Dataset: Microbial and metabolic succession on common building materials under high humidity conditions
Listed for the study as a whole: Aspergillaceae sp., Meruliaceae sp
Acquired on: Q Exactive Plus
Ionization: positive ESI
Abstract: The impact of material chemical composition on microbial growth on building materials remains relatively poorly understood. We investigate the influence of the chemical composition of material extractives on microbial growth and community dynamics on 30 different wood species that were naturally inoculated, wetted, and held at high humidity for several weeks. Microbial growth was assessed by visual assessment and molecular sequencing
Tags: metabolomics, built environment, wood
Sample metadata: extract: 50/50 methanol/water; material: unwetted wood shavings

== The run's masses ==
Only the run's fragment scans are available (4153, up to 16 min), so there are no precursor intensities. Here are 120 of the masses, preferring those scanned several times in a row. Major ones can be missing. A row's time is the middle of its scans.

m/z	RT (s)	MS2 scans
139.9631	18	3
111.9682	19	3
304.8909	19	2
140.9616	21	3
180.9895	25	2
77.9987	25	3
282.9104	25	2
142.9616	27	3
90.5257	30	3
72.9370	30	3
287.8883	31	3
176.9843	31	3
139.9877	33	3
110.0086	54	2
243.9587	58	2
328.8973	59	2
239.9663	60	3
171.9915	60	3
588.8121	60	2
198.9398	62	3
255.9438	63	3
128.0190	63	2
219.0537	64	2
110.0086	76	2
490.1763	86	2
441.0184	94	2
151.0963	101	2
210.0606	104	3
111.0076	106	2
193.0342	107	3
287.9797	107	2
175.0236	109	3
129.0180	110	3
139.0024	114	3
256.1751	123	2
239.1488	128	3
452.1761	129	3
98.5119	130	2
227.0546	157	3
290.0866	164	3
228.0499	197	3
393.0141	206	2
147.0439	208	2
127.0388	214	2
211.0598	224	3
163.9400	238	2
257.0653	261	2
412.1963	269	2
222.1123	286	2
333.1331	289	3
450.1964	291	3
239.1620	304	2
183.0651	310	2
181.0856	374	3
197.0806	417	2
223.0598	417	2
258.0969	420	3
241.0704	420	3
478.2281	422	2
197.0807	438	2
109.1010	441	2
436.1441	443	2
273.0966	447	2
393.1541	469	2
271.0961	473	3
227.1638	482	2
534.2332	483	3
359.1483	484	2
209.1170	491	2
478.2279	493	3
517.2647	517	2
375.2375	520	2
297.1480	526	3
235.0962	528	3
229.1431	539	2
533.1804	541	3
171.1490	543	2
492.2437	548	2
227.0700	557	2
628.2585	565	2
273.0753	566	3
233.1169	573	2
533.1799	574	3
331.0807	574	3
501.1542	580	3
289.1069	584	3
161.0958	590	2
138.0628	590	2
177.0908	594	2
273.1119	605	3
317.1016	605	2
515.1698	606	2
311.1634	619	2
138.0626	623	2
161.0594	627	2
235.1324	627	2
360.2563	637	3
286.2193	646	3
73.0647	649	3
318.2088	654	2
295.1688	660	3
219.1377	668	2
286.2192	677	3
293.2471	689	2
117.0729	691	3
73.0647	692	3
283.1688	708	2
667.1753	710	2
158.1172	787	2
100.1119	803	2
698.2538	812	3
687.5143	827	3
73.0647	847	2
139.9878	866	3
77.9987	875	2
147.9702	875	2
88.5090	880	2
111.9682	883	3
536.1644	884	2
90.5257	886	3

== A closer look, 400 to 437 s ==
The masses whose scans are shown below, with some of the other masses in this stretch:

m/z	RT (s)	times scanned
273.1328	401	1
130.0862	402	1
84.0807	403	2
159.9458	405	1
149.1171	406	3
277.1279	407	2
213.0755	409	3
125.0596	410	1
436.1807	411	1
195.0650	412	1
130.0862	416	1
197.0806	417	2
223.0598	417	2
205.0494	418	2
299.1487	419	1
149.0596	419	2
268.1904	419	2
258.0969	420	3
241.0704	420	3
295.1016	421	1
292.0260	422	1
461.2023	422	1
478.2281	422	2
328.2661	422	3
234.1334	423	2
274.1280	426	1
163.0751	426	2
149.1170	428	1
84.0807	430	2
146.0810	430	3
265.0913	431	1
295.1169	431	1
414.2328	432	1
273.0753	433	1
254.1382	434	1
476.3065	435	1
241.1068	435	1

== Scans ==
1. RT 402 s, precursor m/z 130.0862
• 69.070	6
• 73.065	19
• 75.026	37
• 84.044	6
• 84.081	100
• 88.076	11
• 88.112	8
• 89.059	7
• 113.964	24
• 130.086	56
Ion C6H12NO2+, likely [M+H]+ of C6H11NO2; structure open.
Fragment ions: 130.086 C6H12NO2+ precursor; 89.059 C4H9O2+ (C2H3N lost); 88.076 C4H10NO+ (C2H2O lost); 84.081 C5H10N+ (CH2O2 lost); 84.044 C4H6NO+ (C2H6O lost); 73.065 C4H9O+ (C2H3NO lost); 69.070 C5H9+ (CH3NO2 lost)

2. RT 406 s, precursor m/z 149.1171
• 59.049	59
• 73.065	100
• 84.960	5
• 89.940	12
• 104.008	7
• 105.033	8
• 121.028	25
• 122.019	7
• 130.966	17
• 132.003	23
Ion C7H17O3+, likely [M+H]+ of C7H16O3; structure open. Likely class: Organooxygen compounds.
Fragment ions: 73.065 C4H9O+ (C3H8O2 lost); 59.049 C3H7O+ (C4H10O2 lost)

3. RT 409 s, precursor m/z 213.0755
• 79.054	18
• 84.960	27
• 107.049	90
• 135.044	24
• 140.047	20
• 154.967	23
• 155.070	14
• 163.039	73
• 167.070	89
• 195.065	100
Ion C10H13O5+, likely [M+H]+ of C10H12O5; structure open.
Possible structures for C10H12O5 [M+H]+ (probability): Danielone, COc1cc(C(=O)CO)cc(OC)c1O 0.10; something else 0.90
Fragment ions: 195.065 C10H11O4+ (H2O lost); 167.070 C9H11O3+ (CH2O2 lost); 163.039 C9H7O3+; 155.070 C8H11O3+ (C2H2O2 lost); 140.047 C7H8O3+•; 135.044 C8H7O2+ (C2H6O3 lost); 107.049 C7H7O+; 79.054 C6H7+

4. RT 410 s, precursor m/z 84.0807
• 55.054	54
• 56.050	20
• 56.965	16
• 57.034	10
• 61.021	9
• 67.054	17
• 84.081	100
Ion formula C5H10N+; adduct and structure open.
Fragment ions: 84.081 C5H10N+ precursor; 67.054 C5H7+ (NH3 lost); 56.050 C3H6N+ (C2H4 lost); 55.054 C4H7+ (CH3N lost)

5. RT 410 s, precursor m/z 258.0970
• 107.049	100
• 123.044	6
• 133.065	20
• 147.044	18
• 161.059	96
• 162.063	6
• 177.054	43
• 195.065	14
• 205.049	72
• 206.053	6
Ion C11H16NO6+, likely [M+NH4]+ of C11H12O6; structure open.
Possible structures for C11H12O6 [M+NH4]+ (probability): Eucomic acid, O=C(O)CC(O)(Cc1ccc(O)cc1)C(=O)O 0.32; something else 0.68
Fragment ions: 205.049 C11H9O4+ (2 H2O + NH3 lost); 195.065 C10H11O4+ (CH5NO2 lost); 177.054 C10H9O3+; 161.059 C10H9O2+; 147.044 C9H7O2+; 133.065 C9H9O+; 123.044 C7H7O2+; 107.049 C7H7O+

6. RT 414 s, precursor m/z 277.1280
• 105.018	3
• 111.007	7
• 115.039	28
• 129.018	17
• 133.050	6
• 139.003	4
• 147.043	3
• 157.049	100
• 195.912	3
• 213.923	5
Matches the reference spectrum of Triethyl citrate. Formula C12H20O7, ion [M+H]+, structure CCOC(=O)CC(O)(CC(=O)OCC)C(=O)OCC. Belongs to Organic acids and derivatives / Carboxylic acids and derivatives.
Fragment ions: 157.049 C7H9O4+; 133.050 C5H9O4+; 129.018 C5H5O4+; 115.039 C5H7O3+; 111.007 C5H3O3+; 105.018 C3H5O4+

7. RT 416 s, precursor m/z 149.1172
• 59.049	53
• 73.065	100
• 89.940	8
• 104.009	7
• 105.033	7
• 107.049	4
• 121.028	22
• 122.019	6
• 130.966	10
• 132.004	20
Ion C7H17O3+, likely [M+H]+ of C7H16O3; structure open. Likely class: Organooxygen compounds.
Fragment ions: 73.065 C4H9O+ (C3H8O2 lost); 59.049 C3H7O+ (C4H10O2 lost)

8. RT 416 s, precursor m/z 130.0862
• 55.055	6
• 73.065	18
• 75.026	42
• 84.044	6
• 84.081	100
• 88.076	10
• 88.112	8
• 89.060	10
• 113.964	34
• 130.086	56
Ion C6H12NO2+, likely [M+H]+ of C6H11NO2; structure open.
Fragment ions: 130.086 C6H12NO2+ precursor; 89.060 C4H9O2+ (C2H3N lost); 88.076 C4H10NO+ (C2H2O lost); 84.081 C5H10N+ (CH2O2 lost); 84.044 C4H6NO+ (C2H6O lost); 73.065 C4H9O+ (C2H3NO lost); 55.055 C4H7+ (C2H5NO2 lost)

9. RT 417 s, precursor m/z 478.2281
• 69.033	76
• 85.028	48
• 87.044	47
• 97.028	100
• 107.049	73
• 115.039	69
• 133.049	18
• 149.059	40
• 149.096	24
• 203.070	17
Level 2: C21H32O11 | [M+NH4]+ | OC1C(OCC2OC(OC(C)CCc3ccc(O)cc3)C(O)C(O)C2O)OCC1(O)CO Stereochemistry is not determined.
Fragment ions: 203.070 C12H11O3+; 149.096 C10H13O+; 149.059 C9H9O2+; 133.049 C5H9O4+; 115.039 C5H7O3+; 107.049 C7H7O+; 97.028 C5H5O2+; 87.044 C4H7O2+; 85.028 C4H5O2+; 69.033 C4H5O+

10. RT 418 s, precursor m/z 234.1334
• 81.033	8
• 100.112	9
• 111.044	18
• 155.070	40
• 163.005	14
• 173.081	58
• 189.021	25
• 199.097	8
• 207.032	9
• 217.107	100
Ion formula C10H20NO5+; adduct and structure open.
Fragment ions: 217.107 C10H17O5+ (NH3 lost); 199.097 C10H15O4+ (H2O + NH3 lost); 173.081 C8H13O4+ (C2H7NO lost); 155.070 C8H11O3+; 111.044 C6H7O2+; 81.033 C5H5O+

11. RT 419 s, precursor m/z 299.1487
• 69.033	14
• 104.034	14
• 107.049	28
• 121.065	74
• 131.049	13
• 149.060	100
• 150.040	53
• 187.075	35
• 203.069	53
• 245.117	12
Best ion formula, uncertain: C15H23O6+.
Fragment ions: 245.117 C15H17O3+ (3 H2O lost); 203.069 C12H11O3+; 187.075 C12H11O2+; 149.060 C9H9O2+; 131.049 C9H7O+; 121.065 C8H9O+; 107.049 C7H7O+; 69.033 C4H5O+

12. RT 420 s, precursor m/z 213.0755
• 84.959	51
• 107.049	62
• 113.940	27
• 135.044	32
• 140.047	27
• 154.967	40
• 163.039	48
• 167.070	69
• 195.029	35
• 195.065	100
Ion C10H13O5+, likely [M+H]+ of C10H12O5; structure open.
Possible structures for C10H12O5 [M+H]+ (probability): Danielone, COc1cc(C(=O)CO)cc(OC)c1O 0.10; something else 0.90
Fragment ions: 195.065 C10H11O4+ (H2O lost); 167.070 C9H11O3+ (CH2O2 lost); 163.039 C9H7O3+; 140.047 C7H8O3+•; 135.044 C8H7O2+ (C2H6O3 lost); 107.049 C7H7O+

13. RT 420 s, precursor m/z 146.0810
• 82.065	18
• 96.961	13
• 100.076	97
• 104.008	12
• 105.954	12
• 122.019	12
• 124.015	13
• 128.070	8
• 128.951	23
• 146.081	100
Ion C6H12NO3+, likely [M+H]+ of C6H11NO3; structure open. Likely class: Carboxylic acids and derivatives.
Fragment ions: 146.081 C6H12NO3+ precursor; 128.070 C6H10NO2+ (H2O lost); 100.076 C5H10NO+ (CH2O2 lost); 82.065 C5H8N+ (CH2O2 + H2O lost)

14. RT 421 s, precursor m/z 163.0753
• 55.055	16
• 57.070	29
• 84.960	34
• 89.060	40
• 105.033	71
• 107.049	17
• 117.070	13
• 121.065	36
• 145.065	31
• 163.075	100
Ion formula C10H11O2+; adduct and structure open.
Fragment ions: 163.075 C10H11O2+ precursor; 145.065 C10H9O+ (H2O lost); 121.065 C8H9O+ (C2H2O lost); 117.070 C9H9+ (CH2O2 lost); 107.049 C7H7O+ (C3H4O lost); 105.033 C7H5O+ (C3H6O lost); 55.055 C4H7+

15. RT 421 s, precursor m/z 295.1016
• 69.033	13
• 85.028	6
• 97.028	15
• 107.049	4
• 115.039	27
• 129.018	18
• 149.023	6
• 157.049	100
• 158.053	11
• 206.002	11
Best ion formula, uncertain: C11H19O9+.
Fragment ions: 157.049 C7H9O4+; 149.023 C8H5O3+; 129.018 C5H5O4+; 115.039 C5H7O3+; 107.049 C7H7O+; 97.028 C5H5O2+; 85.028 C4H5O2+; 69.033 C4H5O+

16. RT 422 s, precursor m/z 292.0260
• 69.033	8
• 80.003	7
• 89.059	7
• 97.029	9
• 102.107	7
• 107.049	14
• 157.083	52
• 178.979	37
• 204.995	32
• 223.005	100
Low-mass fragments fit 107.049 C7H7O+, 97.029 C5H5O2+, 89.059 C4H9O2+, 69.033 C4H5O+. No confident formula. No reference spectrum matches.

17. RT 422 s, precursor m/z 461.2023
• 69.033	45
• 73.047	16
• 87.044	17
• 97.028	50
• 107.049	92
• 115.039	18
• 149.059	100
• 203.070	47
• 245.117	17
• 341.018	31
Elutes with scan 9, and together they fit one molecule, C21H32O11, as [M+NH4]+ there and [M+H]+ here. [M+H]+ of C21H32O11; a weak lead is CC(CCc1ccc(O)cc1)OC1OC(COC2OCC(O)(CO)C2O)C(O)C(O)C1O or something close to it. Likely class: Fatty Acyls.
Fragment ions: 245.117 C15H17O3+; 203.070 C12H11O3+; 149.059 C9H9O2+; 115.039 C5H7O3+; 107.049 C7H7O+; 97.028 C5H5O2+; 87.044 C4H7O2+; 69.033 C4H5O+

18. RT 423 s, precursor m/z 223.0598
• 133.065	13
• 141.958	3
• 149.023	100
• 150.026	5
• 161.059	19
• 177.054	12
This mass peaks at the same time as that of scan 5, and the two masses fit one molecule, C11H12O6, as [M+NH4]+ there and [M+H-H2O]+ here. So this ion is probably C11H11O5+.
Possible structures for C11H10O5 [M+H]+ (probability): ethyl 2-(1,3-benzodioxol-5-yl)-2-oxoacetate, CCOC(=O)C(=O)c1ccc2c(c1)OCO2 0.05; 2-(2-oxopropoxycarbonyl)benzoic acid, CC(=O)COC(=O)c1ccccc1C(=O)O 0.04; 2-(oxiran-2-ylmethoxycarbonyl)benzoic acid, O=C(O)c1ccccc1C(=O)OCC1CO1 0.03; something else 0.88
Fragment ions: 177.054 C10H9O3+ (CH2O2 lost); 161.059 C10H9O2+ (CH2O3 lost); 149.023 C8H5O3+ (C3H6O2 lost); 133.065 C9H9O+ (C2H2O4 lost)

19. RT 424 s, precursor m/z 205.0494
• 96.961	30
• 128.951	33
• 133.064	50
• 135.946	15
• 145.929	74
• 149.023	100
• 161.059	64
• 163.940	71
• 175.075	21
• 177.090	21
Best ion formula, uncertain: C11H9O4+. Some main peaks are unassigned, so the spectrum may be mixed.

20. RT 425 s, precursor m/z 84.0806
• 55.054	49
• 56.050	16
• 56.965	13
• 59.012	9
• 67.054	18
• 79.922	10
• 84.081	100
Ion formula C5H10N+; adduct and structure open.
Fragment ions: 84.081 C5H10N+ precursor; 67.054 C5H7+ (NH3 lost); 56.050 C3H6N+ (C2H4 lost); 55.054 C4H7+ (CH3N lost)

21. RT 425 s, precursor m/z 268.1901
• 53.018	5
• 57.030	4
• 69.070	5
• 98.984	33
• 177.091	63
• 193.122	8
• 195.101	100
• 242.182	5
Ion formula C15H26NO3+; adduct and structure open.
Fragment ions: 195.101 C11H15O3+ (C4H11N lost); 193.122 C12H17O2+ (C3H9NO lost); 69.070 C5H9+

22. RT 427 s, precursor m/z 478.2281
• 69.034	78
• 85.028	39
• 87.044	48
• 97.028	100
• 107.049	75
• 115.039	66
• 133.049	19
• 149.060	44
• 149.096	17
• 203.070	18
Level 2: C21H32O11 | [M+NH4]+ | C1(COC2OCC(O)(CO)C2O)OC(OC(C)CCc2ccc(O)cc2)C(O)C(O)C1O Stereochemistry is not determined. Class: Lipids and lipid-like molecules > Fatty Acyls.
Fragment ions: 203.070 C12H11O3+; 149.096 C10H13O+; 149.060 C9H9O2+; 133.049 C5H9O4+; 115.039 C5H7O3+; 107.049 C7H7O+; 97.028 C5H5O2+; 87.044 C4H7O2+; 85.028 C4H5O2+; 69.034 C4H5O+

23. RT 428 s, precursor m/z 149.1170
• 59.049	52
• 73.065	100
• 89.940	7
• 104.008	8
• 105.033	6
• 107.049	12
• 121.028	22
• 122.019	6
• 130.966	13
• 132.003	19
Ion C7H17O3+, likely [M+H]+ of C7H16O3; structure open. Likely class: Organooxygen compounds.
Fragment ions: 73.065 C4H9O+ (C3H8O2 lost); 59.049 C3H7O+ (C4H10O2 lost)

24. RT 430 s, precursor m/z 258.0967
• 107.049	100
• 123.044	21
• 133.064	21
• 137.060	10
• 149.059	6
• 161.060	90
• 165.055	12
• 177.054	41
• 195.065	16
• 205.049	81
Ion C11H16NO6+, likely [M+NH4]+ of C11H12O6; structure open.
Possible structures for C11H12O6 [M+NH4]+ (probability): Eucomic acid, O=C(O)CC(O)(Cc1ccc(O)cc1)C(=O)O 0.32; something else 0.68
Fragment ions: 205.049 C11H9O4+ (2 H2O + NH3 lost); 195.065 C10H11O4+ (CH5NO2 lost); 177.054 C10H9O3+; 165.055 C9H9O3+ (C2H7NO3 lost); 161.060 C10H9O2+; 149.059 C9H9O2+; 137.060 C8H9O2+; 133.064 C9H9O+; 123.044 C7H7O2+; 107.049 C7H7O+

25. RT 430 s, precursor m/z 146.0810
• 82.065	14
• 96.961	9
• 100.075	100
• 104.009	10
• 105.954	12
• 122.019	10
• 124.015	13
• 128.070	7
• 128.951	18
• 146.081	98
Ion C6H12NO3+, likely [M+H]+ of C6H11NO3; structure open. Likely class: Carboxylic acids and derivatives.
Fragment ions: 146.081 C6H12NO3+ precursor; 128.070 C6H10NO2+ (H2O lost); 100.075 C5H10NO+ (CH2O2 lost); 82.065 C5H8N+ (CH2O2 + H2O lost)

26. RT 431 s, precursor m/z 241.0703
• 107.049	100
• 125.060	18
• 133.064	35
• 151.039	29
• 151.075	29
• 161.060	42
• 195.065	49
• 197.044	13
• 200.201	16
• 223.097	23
Ion C11H13O6+, likely [M+H]+ of C11H12O6; structure open.
Fragment ions: 197.044 C9H9O5+ (C2H4O lost); 195.065 C10H11O4+ (CH2O2 lost); 161.060 C10H9O2+ (CH4O4 lost); 151.075 C9H11O2+ (C2H2O4 lost); 151.039 C8H7O3+ (C3H6O3 lost); 133.064 C9H9O+; 125.060 C7H9O2+; 107.049 C7H7O+

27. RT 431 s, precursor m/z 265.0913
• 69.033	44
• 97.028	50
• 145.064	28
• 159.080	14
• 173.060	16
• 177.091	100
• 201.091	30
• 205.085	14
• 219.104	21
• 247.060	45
Low-mass fragments fit 69.033 C4H5O+. No confident formula. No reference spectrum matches.

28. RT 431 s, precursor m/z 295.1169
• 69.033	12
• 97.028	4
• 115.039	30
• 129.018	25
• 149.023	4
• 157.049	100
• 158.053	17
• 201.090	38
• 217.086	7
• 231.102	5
Ion C15H19O6+, likely [M+H]+ of C15H18O6; structure open.
Fragment ions: 231.102 C14H15O3+ (CH2O2 + H2O lost); 217.086 C13H13O3+ (C2H6O3 lost); 201.090 C13H13O2+ (C2H6O4 lost); 157.049 C7H9O4+; 149.023 C8H5O3+; 129.018 C5H5O4+; 115.039 C5H7O3+; 97.028 C5H5O2+; 69.033 C4H5O+

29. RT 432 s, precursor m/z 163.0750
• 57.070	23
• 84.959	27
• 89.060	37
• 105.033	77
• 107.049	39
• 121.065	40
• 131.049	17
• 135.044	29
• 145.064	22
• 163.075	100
Ion formula C10H11O2+; adduct and structure open.
Fragment ions: 163.075 C10H11O2+ precursor; 145.064 C10H9O+ (H2O lost); 135.044 C8H7O2+ (C2H4 lost); 131.049 C9H7O+ (CH4O lost); 121.065 C8H9O+ (C2H2O lost); 107.049 C7H7O+ (C3H4O lost); 105.033 C7H5O+ (C3H6O lost)

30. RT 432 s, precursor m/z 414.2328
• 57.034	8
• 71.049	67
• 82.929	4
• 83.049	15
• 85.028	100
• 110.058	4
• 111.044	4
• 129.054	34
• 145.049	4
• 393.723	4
Ion C17H36NO10+, likely [M+NH4]+ of C17H32O10; structure open. Likely class: Fatty Acyls.
Fragment ions: 145.049 C6H9O4+; 129.054 C6H9O3+; 85.028 C4H5O2+; 83.049 C5H7O+; 71.049 C4H7O+; 57.034 C3H5O+

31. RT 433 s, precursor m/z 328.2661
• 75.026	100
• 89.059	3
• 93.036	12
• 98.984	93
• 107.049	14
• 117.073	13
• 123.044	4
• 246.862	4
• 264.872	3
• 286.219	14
Losses from the precursor: C3H6 to 286.219. Low-mass fragments fit 107.049 C7H7O+. No confident formula. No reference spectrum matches.

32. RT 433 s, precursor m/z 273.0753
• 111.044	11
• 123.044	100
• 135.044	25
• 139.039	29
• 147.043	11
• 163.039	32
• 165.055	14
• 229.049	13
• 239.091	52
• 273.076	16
Ion formula C15H13O5+; adduct and structure open.
Possible structures (probability): 3,4,9-Trihydroxypterocarpan, Oc1ccc2c(c1)OC1c3ccc(O)c(O)c3OCC21 as [M+H]+ 0.08; Oc1ccc2c(c1)OCC1c3cc(O)c(O)cc3OC21 as [M+H]+ (in silico) 0.05; epicatechin, Oc1cc(O)c2c(c1)OC(c1ccc(O)c(O)c1)C(O)C2 as [M+H-H2O]+ 0.04; Robinetinidol, Oc1ccc2c(c1)OC(c1cc(O)c(O)c(O)c1)C(O)C2 as [M+H-H2O]+ 0.04; something else 0.79
Fragment ions: 273.076 C15H13O5+ precursor; 229.049 C13H9O4+ (C2H4O lost); 165.055 C9H9O3+; 163.039 C9H7O3+; 147.043 C9H7O2+; 139.039 C7H7O3+; 135.044 C8H7O2+; 123.044 C7H7O2+; 111.044 C6H7O2+

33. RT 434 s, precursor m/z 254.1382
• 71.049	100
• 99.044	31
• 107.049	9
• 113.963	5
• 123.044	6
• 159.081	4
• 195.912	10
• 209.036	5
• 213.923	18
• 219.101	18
Best ion formula, uncertain: C13H20NO4+.
Fragment ions: 219.101 C13H15O3+ (H2O + NH3 lost); 123.044 C7H7O2+; 107.049 C7H7O+; 99.044 C5H7O2+; 71.049 C4H7O+

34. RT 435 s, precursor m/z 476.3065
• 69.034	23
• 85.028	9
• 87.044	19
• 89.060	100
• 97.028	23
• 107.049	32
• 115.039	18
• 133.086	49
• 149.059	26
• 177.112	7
[M+NH4]+ of C20H42O11, probably decaethylene glycol, OCCOCCOCCOCCOCCOCCOCCOCCOCCOCCO.
Possible structures for C20H42O11 [M+NH4]+ (probability): decaethylene glycol, OCCOCCOCCOCCOCCOCCOCCOCCOCCOCCO 0.83; something else 0.17
Fragment ions: 177.112 C8H17O4+ (piece *CCOCCOCCOCCO); 149.059 C9H9O2+; 133.086 C6H13O3+ (piece *CCOCCOCCO); 115.039 C5H7O3+; 107.049 C7H7O+; 97.028 C5H5O2+; 89.060 C4H9O2+ (piece *CCOCCO); 87.044 C4H7O2+; 85.028 C4H5O2+; 69.034 C4H5O+

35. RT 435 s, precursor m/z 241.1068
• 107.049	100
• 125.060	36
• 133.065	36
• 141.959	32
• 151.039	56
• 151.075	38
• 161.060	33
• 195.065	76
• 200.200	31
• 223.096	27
Ion formula C12H17O5+; adduct and structure open.
Fragment ions: 223.096 C12H15O4+ (H2O lost); 195.065 C10H11O4+ (C2H6O lost); 161.060 C10H9O2+; 151.075 C9H11O2+ (C3H6O3 lost); 151.039 C8H7O3+ (C4H10O2 lost); 133.065 C9H9O+; 125.060 C7H9O2+; 107.049 C7H7O+

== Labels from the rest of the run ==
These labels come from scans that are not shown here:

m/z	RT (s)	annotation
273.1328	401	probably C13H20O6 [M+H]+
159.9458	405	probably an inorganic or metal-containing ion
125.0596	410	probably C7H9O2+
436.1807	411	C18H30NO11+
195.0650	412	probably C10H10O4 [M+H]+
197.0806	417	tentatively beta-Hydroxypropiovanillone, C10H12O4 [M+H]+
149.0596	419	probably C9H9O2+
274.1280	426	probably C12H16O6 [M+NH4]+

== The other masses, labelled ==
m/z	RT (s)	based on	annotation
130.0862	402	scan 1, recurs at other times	probably C6H11NO2 [M+H]+ (perhaps background, or a peak's tail)
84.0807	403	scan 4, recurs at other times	C5H10N+ (perhaps background, or a peak's tail)
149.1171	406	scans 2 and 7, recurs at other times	probably C7H16O3 [M+H]+ (perhaps background, or a peak's tail)
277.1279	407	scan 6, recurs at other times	putatively Triethyl citrate, C12H20O7 [M+H]+, usually a lab contaminant (perhaps background, or a peak's tail)
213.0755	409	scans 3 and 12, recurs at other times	probably C10H12O5 [M+H]+ (perhaps background, or a peak's tail)
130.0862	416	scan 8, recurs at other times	probably C6H11NO2 [M+H]+ (perhaps background, or a peak's tail)
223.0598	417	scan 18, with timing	probably [M+H-H2O]+ of the molecule that gives 241.0704 (C11H12O6)
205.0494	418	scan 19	tentatively C11H9O4+ (the spectrum may be mixed)
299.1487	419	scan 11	tentatively C15H23O6+
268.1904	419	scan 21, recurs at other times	C15H26NO3+ (perhaps background, or a peak's tail)
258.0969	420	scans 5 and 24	probably C11H12O6 [M+NH4]+
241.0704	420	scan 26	probably C11H12O6 [M+H]+
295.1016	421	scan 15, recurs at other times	tentatively C11H19O9+ (perhaps background, or a peak's tail)
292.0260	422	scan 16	no label
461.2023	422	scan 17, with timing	probably [M+H]+ of the molecule that gives 478.2281 (C21H32O11)
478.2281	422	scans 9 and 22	putatively CC(CCc1ccc(O)cc1)OC1OC(COC2OCC(O)(CO)C2O)C(O)C(O)C1O or an isomer, C21H32O11 [M+NH4]+
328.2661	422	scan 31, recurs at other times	no label (perhaps background, or a peak's tail)
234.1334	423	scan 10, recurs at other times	C10H20NO5+ (perhaps background, or a peak's tail)
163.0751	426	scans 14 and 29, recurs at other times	C10H11O2+ (perhaps background, or a peak's tail)
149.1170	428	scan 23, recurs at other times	probably C7H16O3 [M+H]+ (perhaps background, or a peak's tail)
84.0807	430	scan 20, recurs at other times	C5H10N+ (perhaps background, or a peak's tail)
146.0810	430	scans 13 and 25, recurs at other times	probably C6H11NO3 [M+H]+ (perhaps background, or a peak's tail)
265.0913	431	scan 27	no label
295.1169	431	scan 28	probably C15H18O6 [M+H]+
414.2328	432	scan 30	probably C17H32O10 [M+NH4]+
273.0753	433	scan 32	C15H13O5+
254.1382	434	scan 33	tentatively C13H20NO4+
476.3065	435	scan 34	likely decaethylene glycol, C20H42O11 [M+NH4]+, usually a lab contaminant
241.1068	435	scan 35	C12H17O5+

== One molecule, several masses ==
- At 420 s, 2 masses probably come from one molecule, C11H12O6: 241.0704 [M+H]+ and 223.0598 [M+H-H2O]+.
- At 422 s, 2 masses probably come from one molecule, putatively CC(CCc1ccc(O)cc1)OC1OC(COC2OCC(O)(CO)C2O)C(O)C(O)C1O or an isomer (C21H32O11): 478.2281 [M+NH4]+ and 461.2023 [M+H]+.